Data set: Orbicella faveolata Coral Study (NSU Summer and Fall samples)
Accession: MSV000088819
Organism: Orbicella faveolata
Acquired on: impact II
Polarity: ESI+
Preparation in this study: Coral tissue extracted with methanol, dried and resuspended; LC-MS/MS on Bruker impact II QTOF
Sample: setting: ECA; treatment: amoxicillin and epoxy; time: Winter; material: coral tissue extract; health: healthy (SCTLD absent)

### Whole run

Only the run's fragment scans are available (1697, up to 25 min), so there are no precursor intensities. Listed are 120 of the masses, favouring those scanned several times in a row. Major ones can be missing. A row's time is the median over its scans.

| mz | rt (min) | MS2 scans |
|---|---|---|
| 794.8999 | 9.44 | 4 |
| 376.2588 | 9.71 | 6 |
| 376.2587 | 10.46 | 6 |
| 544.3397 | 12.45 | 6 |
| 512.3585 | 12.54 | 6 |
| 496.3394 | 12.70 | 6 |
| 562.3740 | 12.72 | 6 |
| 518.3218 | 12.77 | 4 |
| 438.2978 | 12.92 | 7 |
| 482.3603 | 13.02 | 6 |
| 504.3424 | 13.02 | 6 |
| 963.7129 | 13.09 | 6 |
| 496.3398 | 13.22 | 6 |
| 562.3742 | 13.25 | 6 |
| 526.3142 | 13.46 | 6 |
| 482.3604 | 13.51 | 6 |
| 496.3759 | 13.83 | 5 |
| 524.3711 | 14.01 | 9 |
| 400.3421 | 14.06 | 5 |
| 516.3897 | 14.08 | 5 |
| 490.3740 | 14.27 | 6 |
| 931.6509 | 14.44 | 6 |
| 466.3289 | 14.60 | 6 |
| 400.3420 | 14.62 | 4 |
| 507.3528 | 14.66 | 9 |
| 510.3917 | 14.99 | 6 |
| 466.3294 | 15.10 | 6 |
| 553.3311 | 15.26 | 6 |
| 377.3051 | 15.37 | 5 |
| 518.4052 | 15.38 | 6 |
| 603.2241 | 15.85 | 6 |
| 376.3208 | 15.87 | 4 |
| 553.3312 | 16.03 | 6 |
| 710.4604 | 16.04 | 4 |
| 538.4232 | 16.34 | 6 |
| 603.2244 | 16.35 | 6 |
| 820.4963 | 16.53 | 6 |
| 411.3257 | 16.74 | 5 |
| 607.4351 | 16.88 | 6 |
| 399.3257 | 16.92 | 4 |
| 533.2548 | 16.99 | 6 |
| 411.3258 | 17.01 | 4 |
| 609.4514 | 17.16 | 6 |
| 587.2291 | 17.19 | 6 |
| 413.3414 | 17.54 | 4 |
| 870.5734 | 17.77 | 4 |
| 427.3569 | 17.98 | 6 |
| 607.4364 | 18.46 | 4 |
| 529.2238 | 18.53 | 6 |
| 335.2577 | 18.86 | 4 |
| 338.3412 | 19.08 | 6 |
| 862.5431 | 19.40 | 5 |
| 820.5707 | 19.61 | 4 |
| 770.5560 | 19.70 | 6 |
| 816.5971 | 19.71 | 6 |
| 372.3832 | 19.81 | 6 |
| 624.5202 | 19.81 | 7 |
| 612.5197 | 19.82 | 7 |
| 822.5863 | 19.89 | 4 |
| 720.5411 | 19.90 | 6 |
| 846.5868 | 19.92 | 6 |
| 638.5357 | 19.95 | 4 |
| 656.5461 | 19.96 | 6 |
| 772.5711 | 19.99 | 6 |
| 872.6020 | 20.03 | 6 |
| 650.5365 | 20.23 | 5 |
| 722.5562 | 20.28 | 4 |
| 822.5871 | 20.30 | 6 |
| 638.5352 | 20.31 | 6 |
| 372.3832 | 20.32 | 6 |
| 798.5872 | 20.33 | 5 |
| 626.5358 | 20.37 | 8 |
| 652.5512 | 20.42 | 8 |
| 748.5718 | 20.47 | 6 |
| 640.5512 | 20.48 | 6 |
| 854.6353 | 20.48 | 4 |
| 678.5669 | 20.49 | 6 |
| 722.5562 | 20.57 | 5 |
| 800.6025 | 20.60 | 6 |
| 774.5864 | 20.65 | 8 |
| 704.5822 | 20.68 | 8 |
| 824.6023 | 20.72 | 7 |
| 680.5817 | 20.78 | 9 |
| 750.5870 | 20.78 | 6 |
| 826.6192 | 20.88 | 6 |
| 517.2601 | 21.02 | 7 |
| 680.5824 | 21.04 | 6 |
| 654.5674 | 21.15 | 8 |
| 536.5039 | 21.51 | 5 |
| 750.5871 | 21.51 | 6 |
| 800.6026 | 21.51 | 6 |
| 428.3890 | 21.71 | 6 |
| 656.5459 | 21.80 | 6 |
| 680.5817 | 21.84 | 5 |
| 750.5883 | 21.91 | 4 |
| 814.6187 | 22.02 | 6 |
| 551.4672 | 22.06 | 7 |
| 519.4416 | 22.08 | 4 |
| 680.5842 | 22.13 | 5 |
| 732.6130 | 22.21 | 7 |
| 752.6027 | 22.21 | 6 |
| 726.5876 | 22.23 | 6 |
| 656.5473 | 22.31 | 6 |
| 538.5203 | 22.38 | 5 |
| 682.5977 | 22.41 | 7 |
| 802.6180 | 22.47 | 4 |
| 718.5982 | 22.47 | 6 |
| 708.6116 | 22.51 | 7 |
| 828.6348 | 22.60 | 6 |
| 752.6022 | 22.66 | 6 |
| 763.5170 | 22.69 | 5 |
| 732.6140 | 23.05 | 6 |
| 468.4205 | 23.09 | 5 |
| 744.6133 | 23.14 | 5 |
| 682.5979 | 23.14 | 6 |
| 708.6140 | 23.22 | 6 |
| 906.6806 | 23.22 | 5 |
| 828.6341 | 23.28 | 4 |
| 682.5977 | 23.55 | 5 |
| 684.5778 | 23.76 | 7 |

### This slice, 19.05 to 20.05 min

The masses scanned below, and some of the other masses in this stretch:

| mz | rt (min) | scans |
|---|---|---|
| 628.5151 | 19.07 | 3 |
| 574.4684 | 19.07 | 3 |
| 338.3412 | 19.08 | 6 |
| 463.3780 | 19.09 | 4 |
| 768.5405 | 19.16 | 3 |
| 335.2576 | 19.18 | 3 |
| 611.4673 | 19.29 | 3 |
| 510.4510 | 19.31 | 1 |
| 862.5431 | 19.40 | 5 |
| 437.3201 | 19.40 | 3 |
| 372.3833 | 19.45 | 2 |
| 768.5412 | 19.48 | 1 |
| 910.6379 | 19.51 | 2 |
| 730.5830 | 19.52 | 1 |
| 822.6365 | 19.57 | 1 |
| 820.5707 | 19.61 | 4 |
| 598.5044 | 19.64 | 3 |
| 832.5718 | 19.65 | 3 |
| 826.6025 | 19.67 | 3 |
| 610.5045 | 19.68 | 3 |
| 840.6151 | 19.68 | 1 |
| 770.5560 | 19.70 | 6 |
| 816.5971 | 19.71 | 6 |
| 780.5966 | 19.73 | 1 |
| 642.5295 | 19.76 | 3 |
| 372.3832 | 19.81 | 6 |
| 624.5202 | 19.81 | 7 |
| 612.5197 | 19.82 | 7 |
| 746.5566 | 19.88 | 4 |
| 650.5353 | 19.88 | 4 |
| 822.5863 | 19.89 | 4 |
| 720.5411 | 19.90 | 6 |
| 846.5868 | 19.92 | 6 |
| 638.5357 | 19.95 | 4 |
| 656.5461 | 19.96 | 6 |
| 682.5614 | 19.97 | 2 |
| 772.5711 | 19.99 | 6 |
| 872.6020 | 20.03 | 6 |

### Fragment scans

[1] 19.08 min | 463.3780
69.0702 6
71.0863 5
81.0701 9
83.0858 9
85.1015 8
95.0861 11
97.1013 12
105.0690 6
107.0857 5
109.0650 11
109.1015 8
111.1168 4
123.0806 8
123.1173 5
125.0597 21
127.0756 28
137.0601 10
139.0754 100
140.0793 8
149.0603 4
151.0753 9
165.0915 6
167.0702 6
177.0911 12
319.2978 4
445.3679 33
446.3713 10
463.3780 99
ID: Composition C29H51O4+; not identified further.
Fragment ions: 463.3780 C29H51O4+ precursor; 445.3679 C29H49O3+ loss of H2O; 177.0911 C11H13O2+; 167.0702 C9H11O3+; 165.0915 C10H13O2+; 151.0753 C9H11O2+; 149.0603 C9H9O2+; 139.0754 C8H11O2+; 137.0601 C8H9O2+; 127.0756 C7H11O2+; 125.0597 C7H9O2+; 123.1173 C9H15+; 123.0806 C8H11O+; 111.1168 C8H15+; 109.1015 C8H13+; 109.0650 C7H9O+; 107.0857 C8H11+; 105.0690 C8H9+; 97.1013 C7H13+; 95.0861 C7H11+; 85.1015 C6H13+; 83.0858 C6H11+; 81.0701 C6H9+; 71.0863 C5H11+; 69.0702 C5H9+

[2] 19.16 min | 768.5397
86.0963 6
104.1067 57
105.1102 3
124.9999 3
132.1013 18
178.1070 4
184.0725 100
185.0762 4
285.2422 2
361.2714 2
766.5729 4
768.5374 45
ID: Small ions: 104.1067 C5H14NO+, 86.0963 C5H12N+. Commonly read as 104.1067 (choline), though other structures fit.

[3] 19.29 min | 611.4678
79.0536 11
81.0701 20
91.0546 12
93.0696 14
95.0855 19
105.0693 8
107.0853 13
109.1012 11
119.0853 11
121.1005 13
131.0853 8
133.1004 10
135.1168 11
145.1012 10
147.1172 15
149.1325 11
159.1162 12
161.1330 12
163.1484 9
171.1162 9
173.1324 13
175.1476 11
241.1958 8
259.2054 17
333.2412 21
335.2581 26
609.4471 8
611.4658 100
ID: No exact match. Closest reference: DG 36:6 ([M+H]+ 613.4827), shifted by -2.0157 (-H2). (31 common, 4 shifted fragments) That gives C39H62O5 ([M+H]+). The scaffold is a hypothesis.
Fragment ions: 611.4658 C39H63O5+ precursor; 335.2581 C21H35O3+; 333.2412 C21H33O3+; 259.2054 C18H27O+; 175.1476 C13H19+; 173.1324 C13H17+; 171.1162 C13H15+; 163.1484 C12H19+; 161.1330 C12H17+; 159.1162 C12H15+; 149.1325 C11H17+; 147.1172 C11H15+; 145.1012 C11H13+; 135.1168 C10H15+; 133.1004 C10H13+; 131.0853 C10H11+; 121.1005 C9H13+; 119.0853 C9H11+; 109.1012 C8H13+; 107.0853 C8H11+; 105.0693 C8H9+; 95.0855 C7H11+; 93.0696 C7H9+; 91.0546 C7H7+; 81.0701 C6H9+; 79.0536 C6H7+

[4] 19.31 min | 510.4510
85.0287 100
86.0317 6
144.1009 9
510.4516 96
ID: Best ion formula, uncertain: C31H60NO4+.
Fragment ions: 510.4516 C31H60NO4+ precursor; 85.0287 C4H5O2+

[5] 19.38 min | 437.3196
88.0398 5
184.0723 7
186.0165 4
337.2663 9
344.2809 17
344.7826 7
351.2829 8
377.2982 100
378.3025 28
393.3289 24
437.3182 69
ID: Candidate ion formulas, none certain: C25H45N2O2S+, score 0.13. Mass differences fit CO2 to 393.3289, C2H4O2 to 377.2982.

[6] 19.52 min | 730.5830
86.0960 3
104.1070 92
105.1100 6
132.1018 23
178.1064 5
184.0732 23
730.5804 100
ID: Candidate ion formulas, none certain: C41H80NO9+, score 0.68. The first would be C41H79NO9 as [M+H]+. If C41H80NO9+: peaks explained: 178.1064 C7H16NO4+, 132.1018 C6H14NO2+, 104.1070 C5H14NO+.

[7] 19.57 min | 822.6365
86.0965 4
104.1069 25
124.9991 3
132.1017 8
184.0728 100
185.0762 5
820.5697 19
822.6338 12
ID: Lipid: PC O-40:5 (C48H88NO7P, [M+H]+).
Fragment ions: 822.6338 C48H89NO7P+ precursor; 132.1017 C6H14NO2+; 104.1069 C5H14NO+; 86.0965 C5H12N+

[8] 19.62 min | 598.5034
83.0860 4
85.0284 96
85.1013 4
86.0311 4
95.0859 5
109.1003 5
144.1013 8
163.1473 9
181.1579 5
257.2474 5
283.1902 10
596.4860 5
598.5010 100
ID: Best ion formula, uncertain: C35H68NO6+.
Fragment ions: 598.5010 C35H68NO6+ precursor; 283.1902 C16H27O4+; 257.2474 C16H33O2+; 181.1579 C12H21O+; 163.1473 C12H19+; 144.1013 C7H14NO2+; 109.1003 C8H13+; 95.0859 C7H11+; 85.0284 C4H5O2+

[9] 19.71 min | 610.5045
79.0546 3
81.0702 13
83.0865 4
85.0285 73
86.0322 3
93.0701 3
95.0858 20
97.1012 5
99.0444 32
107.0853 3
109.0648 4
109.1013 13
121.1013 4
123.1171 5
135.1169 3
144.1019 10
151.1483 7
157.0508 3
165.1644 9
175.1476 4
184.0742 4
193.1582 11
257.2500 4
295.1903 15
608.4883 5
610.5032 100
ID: Candidate ion formulas, none certain: C36H68NO6+, score 0.87. If C36H68NO6+: assigned product ions: 295.1903 C17H27O4+, 193.1582 C13H21O+, 175.1476 C13H19+, 165.1644 C12H21+, 151.1483 C11H19+, 135.1169 C10H15+, 123.1171 C9H15+, 121.1013 C9H13+, 109.1013 C8H13+, 109.0648 C7H9O+, 107.0853 C8H11+, 99.0444 C5H7O2+, 97.1012 C7H13+, 95.0858 C7H11+, 93.0701 C7H9+, 85.0285 C4H5O2+, 83.0865 C6H11+, 81.0702 C6H9+.

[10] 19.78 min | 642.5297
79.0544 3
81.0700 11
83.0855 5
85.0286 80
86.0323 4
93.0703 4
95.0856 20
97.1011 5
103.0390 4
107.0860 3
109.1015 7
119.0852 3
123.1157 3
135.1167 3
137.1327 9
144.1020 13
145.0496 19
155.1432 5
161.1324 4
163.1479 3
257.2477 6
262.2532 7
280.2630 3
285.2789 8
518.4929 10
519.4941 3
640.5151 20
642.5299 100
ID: Best ion formula, uncertain: C37H72NO7+.
Fragment ions: 642.5299 C37H72NO7+ precursor; 518.4929 C34H64NO2+ loss of C3H8O5; 285.2789 C18H37O2+; 262.2532 C18H32N+; 257.2477 C16H33O2+; 161.1324 C12H17+; 155.1432 C10H19O+; 145.0496 C6H9O4+; 144.1020 C7H14NO2+; 137.1327 C10H17+; 109.1015 C8H13+; 103.0390 C4H7O3+; 97.1011 C7H13+; 95.0856 C7H11+; 93.0703 C7H9+; 85.0286 C4H5O2+; 83.0855 C6H11+; 81.0700 C6H9+

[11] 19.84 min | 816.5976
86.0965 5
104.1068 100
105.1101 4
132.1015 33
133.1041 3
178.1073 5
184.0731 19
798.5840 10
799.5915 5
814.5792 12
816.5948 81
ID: Small ions: 104.1068 C5H14NO+, 86.0965 C5H12N+. Commonly read as 104.1068 (choline), though other structures fit.

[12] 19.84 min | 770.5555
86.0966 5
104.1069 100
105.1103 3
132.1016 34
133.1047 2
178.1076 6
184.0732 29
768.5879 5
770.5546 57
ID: Best ion formula, uncertain: C46H76NO8+.
Fragment ions: 770.5546 C46H76NO8+ precursor; 178.1076 C7H16NO4+; 132.1016 C6H14NO2+; 104.1069 C5H14NO+; 86.0966 C5H12N+

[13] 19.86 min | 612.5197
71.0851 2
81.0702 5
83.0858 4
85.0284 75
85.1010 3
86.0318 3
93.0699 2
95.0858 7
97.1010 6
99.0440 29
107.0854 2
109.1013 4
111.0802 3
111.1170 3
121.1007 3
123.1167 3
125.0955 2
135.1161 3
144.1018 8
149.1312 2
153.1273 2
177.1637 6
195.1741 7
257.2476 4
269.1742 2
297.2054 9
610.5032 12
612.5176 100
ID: Candidate ion formulas, none certain: C36H70NO6+, score 0.89. If C36H70NO6+: fragment formulas: 297.2054 C17H29O4+, 257.2476 C16H33O2+, 195.1741 C13H23O+, 177.1637 C13H21+, 123.1167 C9H15+, 109.1013 C8H13+, 99.0440 C5H7O2+, 97.1010 C7H13+, 95.0858 C7H11+, 85.0284 C4H5O2+, 83.0858 C6H11+, 81.0702 C6H9+.

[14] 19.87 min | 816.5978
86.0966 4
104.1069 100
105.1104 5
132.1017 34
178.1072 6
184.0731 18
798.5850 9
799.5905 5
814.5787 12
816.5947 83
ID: Small ions: 132.1017 C6H14NO2+, 104.1069 C5H14NO+. Commonly read as 104.1069 (choline), though other structures fit.

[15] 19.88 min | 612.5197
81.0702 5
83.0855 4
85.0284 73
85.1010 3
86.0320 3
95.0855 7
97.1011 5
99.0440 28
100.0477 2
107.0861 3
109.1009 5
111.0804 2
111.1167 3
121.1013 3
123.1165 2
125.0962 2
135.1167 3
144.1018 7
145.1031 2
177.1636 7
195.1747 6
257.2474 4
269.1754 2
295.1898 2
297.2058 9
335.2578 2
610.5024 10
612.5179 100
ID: Candidate ion formulas, none certain: C36H70NO6+, score 0.89. If C36H70NO6+: fragment formulas: 297.2058 C17H29O4+, 257.2474 C16H33O2+, 195.1747 C13H23O+, 177.1636 C13H21+, 121.1013 C9H13+, 111.1167 C8H15+, 109.1009 C8H13+, 107.0861 C8H11+, 99.0440 C5H7O2+, 97.1011 C7H13+, 95.0855 C7H11+, 85.0284 C4H5O2+, 83.0855 C6H11+, 81.0702 C6H9+.

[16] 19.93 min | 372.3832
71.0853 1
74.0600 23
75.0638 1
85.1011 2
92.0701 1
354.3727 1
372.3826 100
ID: C23H50NO2+; most likely C23H49NO2 as [M+H]+. No structure assigned.
Fragment ions: 372.3826 C23H50NO2+ precursor; 92.0701 C3H10NO2+; 85.1011 C6H13+; 74.0600 C3H8NO+; 71.0853 C5H11+

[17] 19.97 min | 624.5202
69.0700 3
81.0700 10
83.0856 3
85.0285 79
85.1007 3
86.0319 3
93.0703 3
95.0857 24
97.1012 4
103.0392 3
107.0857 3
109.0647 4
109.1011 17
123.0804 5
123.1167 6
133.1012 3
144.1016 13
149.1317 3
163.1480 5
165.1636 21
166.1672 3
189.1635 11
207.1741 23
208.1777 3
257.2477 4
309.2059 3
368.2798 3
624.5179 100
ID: Candidate ion formulas, none certain: C37H70NO6+, score 0.88. If C37H70NO6+: peaks explained: 368.2798 C21H38NO4+, 257.2477 C16H33O2+, 207.1741 C14H23O+, 189.1635 C14H21+, 165.1636 C12H21+, 163.1480 C12H19+, 133.1012 C10H13+, 123.1167 C9H15+, 123.0804 C8H11O+, 109.1011 C8H13+, 109.0647 C7H9O+, 107.0857 C8H11+, 103.0392 C4H7O3+, 97.1012 C7H13+, 95.0857 C7H11+, 85.0285 C4H5O2+, 83.0856 C6H11+, 81.0700 C6H9+.

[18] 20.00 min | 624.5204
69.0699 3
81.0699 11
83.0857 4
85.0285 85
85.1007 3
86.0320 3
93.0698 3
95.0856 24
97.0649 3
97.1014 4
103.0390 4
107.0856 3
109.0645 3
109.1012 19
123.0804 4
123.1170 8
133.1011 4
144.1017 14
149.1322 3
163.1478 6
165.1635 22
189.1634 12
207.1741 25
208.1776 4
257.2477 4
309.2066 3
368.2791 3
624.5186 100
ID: Candidate ion formulas, none certain: C37H70NO6+, score 0.85. If C37H70NO6+: assigned product ions: 309.2066 C18H29O4+, 257.2477 C16H33O2+, 207.1741 C14H23O+, 189.1634 C14H21+, 165.1635 C12H21+, 163.1478 C12H19+, 149.1322 C11H17+, 133.1011 C10H13+, 123.1170 C9H15+, 123.0804 C8H11O+, 109.1012 C8H13+, 103.0390 C4H7O3+, 97.1014 C7H13+, 95.0856 C7H11+, 85.0285 C4H5O2+, 83.0857 C6H11+, 81.0699 C6H9+.

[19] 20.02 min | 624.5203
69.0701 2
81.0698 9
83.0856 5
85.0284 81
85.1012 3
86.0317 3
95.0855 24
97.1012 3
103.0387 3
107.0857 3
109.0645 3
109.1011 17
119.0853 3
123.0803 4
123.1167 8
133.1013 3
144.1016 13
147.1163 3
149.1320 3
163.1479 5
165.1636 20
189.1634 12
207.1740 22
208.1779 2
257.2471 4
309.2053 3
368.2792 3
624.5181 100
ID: Candidate ion formulas, none certain: C37H70NO6+, score 0.86. If C37H70NO6+: fragment formulas: 257.2471 C16H33O2+, 207.1740 C14H23O+, 189.1634 C14H21+, 165.1636 C12H21+, 163.1479 C12H19+, 123.1167 C9H15+, 123.0803 C8H11O+, 109.1011 C8H13+, 107.0857 C8H11+, 103.0387 C4H7O3+, 95.0855 C7H11+, 85.0284 C4H5O2+, 83.0856 C6H11+, 81.0698 C6H9+.

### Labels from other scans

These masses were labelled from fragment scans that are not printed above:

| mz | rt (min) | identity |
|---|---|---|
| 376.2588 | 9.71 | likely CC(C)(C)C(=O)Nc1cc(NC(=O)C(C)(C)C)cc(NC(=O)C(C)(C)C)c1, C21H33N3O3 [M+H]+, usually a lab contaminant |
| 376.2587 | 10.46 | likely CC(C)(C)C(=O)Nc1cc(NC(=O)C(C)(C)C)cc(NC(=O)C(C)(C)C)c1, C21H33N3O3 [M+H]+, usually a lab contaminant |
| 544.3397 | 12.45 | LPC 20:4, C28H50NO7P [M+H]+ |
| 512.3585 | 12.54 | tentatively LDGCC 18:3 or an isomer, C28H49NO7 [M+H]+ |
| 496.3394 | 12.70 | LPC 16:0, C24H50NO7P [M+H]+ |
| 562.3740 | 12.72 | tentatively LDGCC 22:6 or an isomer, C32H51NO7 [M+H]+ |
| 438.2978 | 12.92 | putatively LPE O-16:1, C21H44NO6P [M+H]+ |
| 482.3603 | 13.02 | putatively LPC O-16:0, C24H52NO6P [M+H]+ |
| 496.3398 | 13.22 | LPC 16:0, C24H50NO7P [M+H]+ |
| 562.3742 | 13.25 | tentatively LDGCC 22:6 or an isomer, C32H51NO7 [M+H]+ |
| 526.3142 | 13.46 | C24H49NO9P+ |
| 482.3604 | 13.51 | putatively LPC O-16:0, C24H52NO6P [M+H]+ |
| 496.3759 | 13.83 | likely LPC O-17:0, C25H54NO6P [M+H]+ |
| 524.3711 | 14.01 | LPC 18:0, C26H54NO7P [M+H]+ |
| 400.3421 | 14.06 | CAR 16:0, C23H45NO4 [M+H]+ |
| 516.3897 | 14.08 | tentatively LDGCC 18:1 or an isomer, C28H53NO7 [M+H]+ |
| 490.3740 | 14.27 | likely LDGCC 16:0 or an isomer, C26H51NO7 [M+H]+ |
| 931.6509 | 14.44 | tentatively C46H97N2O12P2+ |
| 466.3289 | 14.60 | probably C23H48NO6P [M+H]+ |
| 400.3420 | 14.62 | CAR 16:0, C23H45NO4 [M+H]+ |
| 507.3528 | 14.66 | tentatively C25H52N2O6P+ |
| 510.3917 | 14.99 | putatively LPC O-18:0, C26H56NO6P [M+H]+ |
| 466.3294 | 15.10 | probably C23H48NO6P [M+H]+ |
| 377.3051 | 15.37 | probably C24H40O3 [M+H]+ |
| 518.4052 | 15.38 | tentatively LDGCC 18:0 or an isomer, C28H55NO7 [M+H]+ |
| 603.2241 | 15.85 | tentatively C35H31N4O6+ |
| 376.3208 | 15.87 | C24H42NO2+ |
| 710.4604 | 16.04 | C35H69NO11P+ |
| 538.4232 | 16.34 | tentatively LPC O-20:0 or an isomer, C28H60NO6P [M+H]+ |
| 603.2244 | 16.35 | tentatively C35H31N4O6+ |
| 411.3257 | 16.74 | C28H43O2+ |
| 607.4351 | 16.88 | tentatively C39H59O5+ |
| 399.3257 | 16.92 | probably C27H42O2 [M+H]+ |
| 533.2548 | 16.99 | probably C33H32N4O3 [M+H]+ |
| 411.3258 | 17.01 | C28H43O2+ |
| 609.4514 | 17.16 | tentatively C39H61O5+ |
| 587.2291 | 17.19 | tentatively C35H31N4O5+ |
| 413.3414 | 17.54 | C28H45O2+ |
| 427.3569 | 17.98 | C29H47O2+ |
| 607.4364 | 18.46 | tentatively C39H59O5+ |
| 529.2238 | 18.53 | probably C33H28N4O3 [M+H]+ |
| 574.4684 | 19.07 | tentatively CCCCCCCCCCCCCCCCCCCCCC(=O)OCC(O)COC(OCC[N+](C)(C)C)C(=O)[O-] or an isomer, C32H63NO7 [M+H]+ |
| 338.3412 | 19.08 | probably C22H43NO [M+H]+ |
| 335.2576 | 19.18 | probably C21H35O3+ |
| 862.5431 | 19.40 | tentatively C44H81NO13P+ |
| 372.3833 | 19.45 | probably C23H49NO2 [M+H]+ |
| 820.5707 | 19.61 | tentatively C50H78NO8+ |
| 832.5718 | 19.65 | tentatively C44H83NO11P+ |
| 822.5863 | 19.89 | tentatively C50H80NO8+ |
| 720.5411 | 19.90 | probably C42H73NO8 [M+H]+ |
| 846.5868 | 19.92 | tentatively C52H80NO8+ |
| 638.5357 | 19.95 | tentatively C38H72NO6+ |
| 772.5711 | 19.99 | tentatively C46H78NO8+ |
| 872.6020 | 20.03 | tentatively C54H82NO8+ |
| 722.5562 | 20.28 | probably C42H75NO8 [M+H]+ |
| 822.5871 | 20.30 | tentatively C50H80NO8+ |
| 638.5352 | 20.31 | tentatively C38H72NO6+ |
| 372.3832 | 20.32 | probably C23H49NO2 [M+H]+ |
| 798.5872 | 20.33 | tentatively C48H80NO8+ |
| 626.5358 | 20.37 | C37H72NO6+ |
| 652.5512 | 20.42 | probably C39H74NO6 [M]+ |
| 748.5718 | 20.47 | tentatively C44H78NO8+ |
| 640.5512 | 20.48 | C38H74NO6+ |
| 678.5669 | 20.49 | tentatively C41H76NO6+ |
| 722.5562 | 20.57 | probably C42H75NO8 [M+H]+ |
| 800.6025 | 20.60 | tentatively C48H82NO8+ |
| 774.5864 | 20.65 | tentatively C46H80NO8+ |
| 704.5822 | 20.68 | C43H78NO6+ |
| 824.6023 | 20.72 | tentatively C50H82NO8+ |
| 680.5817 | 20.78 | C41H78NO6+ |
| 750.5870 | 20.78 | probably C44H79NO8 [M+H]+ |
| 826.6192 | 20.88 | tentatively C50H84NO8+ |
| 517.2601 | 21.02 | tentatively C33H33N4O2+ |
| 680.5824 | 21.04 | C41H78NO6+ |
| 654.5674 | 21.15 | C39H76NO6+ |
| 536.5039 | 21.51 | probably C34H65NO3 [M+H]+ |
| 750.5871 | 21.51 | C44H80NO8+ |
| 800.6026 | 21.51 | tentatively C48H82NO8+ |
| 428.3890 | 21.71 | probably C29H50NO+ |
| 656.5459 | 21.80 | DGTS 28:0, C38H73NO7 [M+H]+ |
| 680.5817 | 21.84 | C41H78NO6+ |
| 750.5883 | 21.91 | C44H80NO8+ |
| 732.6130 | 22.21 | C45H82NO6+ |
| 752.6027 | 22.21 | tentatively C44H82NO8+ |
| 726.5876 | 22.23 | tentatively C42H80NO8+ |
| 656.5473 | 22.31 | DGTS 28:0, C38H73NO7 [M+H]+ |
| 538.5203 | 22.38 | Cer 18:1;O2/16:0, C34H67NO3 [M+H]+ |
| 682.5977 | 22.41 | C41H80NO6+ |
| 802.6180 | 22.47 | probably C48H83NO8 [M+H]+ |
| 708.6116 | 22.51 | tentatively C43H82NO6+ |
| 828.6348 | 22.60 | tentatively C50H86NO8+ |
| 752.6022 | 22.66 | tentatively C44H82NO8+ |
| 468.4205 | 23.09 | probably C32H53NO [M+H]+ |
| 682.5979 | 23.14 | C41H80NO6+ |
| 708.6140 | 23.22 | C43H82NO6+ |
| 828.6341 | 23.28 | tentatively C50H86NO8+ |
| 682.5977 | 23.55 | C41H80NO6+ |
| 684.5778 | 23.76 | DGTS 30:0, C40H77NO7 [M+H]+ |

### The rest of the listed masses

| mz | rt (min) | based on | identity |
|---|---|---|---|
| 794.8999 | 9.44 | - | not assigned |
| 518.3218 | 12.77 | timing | probably [M+Na]+ of the molecule that gives 496.3394 (LPC 16:0) |
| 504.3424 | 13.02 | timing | probably [M+Na]+ of the molecule that gives 482.3603 (putatively LPC O-16:0) |
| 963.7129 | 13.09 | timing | probably [2M+H]+ of the molecule that gives 482.3603 (putatively LPC O-16:0) |
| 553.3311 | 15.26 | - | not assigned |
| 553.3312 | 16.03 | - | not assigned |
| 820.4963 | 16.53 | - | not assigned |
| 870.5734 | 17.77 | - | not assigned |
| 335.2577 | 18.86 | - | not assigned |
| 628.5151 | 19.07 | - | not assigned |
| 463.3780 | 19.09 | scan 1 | C29H51O4+ |
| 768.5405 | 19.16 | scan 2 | not assigned |
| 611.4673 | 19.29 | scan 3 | probably C39H62O5 [M+H]+ |
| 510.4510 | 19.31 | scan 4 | tentatively C31H60NO4+ |
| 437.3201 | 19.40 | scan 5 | not assigned |
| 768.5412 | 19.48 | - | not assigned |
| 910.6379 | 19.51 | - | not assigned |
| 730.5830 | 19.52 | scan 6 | not assigned |
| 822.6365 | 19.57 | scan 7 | PC O-40:5, C48H88NO7P [M+H]+ |
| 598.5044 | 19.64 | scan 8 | tentatively C35H68NO6+ |
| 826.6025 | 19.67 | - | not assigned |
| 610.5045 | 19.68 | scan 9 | not assigned |
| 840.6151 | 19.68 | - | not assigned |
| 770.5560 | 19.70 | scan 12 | tentatively C46H76NO8+ |
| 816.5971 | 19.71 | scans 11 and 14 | not assigned |
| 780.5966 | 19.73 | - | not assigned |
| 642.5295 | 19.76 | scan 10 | tentatively C37H72NO7+ |
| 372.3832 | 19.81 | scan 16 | probably C23H49NO2 [M+H]+ |
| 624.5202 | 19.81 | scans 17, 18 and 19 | not assigned |
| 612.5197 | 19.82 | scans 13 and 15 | not assigned |
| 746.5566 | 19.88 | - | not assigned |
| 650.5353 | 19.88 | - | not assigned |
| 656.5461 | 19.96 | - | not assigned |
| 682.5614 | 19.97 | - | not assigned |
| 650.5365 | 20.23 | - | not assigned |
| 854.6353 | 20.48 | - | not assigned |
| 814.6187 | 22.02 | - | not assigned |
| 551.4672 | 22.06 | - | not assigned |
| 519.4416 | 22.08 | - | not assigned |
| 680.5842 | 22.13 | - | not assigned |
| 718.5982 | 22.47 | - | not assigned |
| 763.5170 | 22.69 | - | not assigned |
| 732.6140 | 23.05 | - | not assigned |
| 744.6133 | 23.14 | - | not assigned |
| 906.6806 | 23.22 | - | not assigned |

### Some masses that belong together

- At 12.70 min, 2 masses probably come from one molecule, LPC 16:0 (C24H50NO7P): 496.3394 [M+H]+ and 518.3218 [M+Na]+.
- At 13.02 min, 3 masses probably come from one molecule, putatively LPC O-16:0 (C24H52NO6P): 482.3603 [M+H]+, 504.3424 [M+Na]+ and 963.7129 [2M+H]+.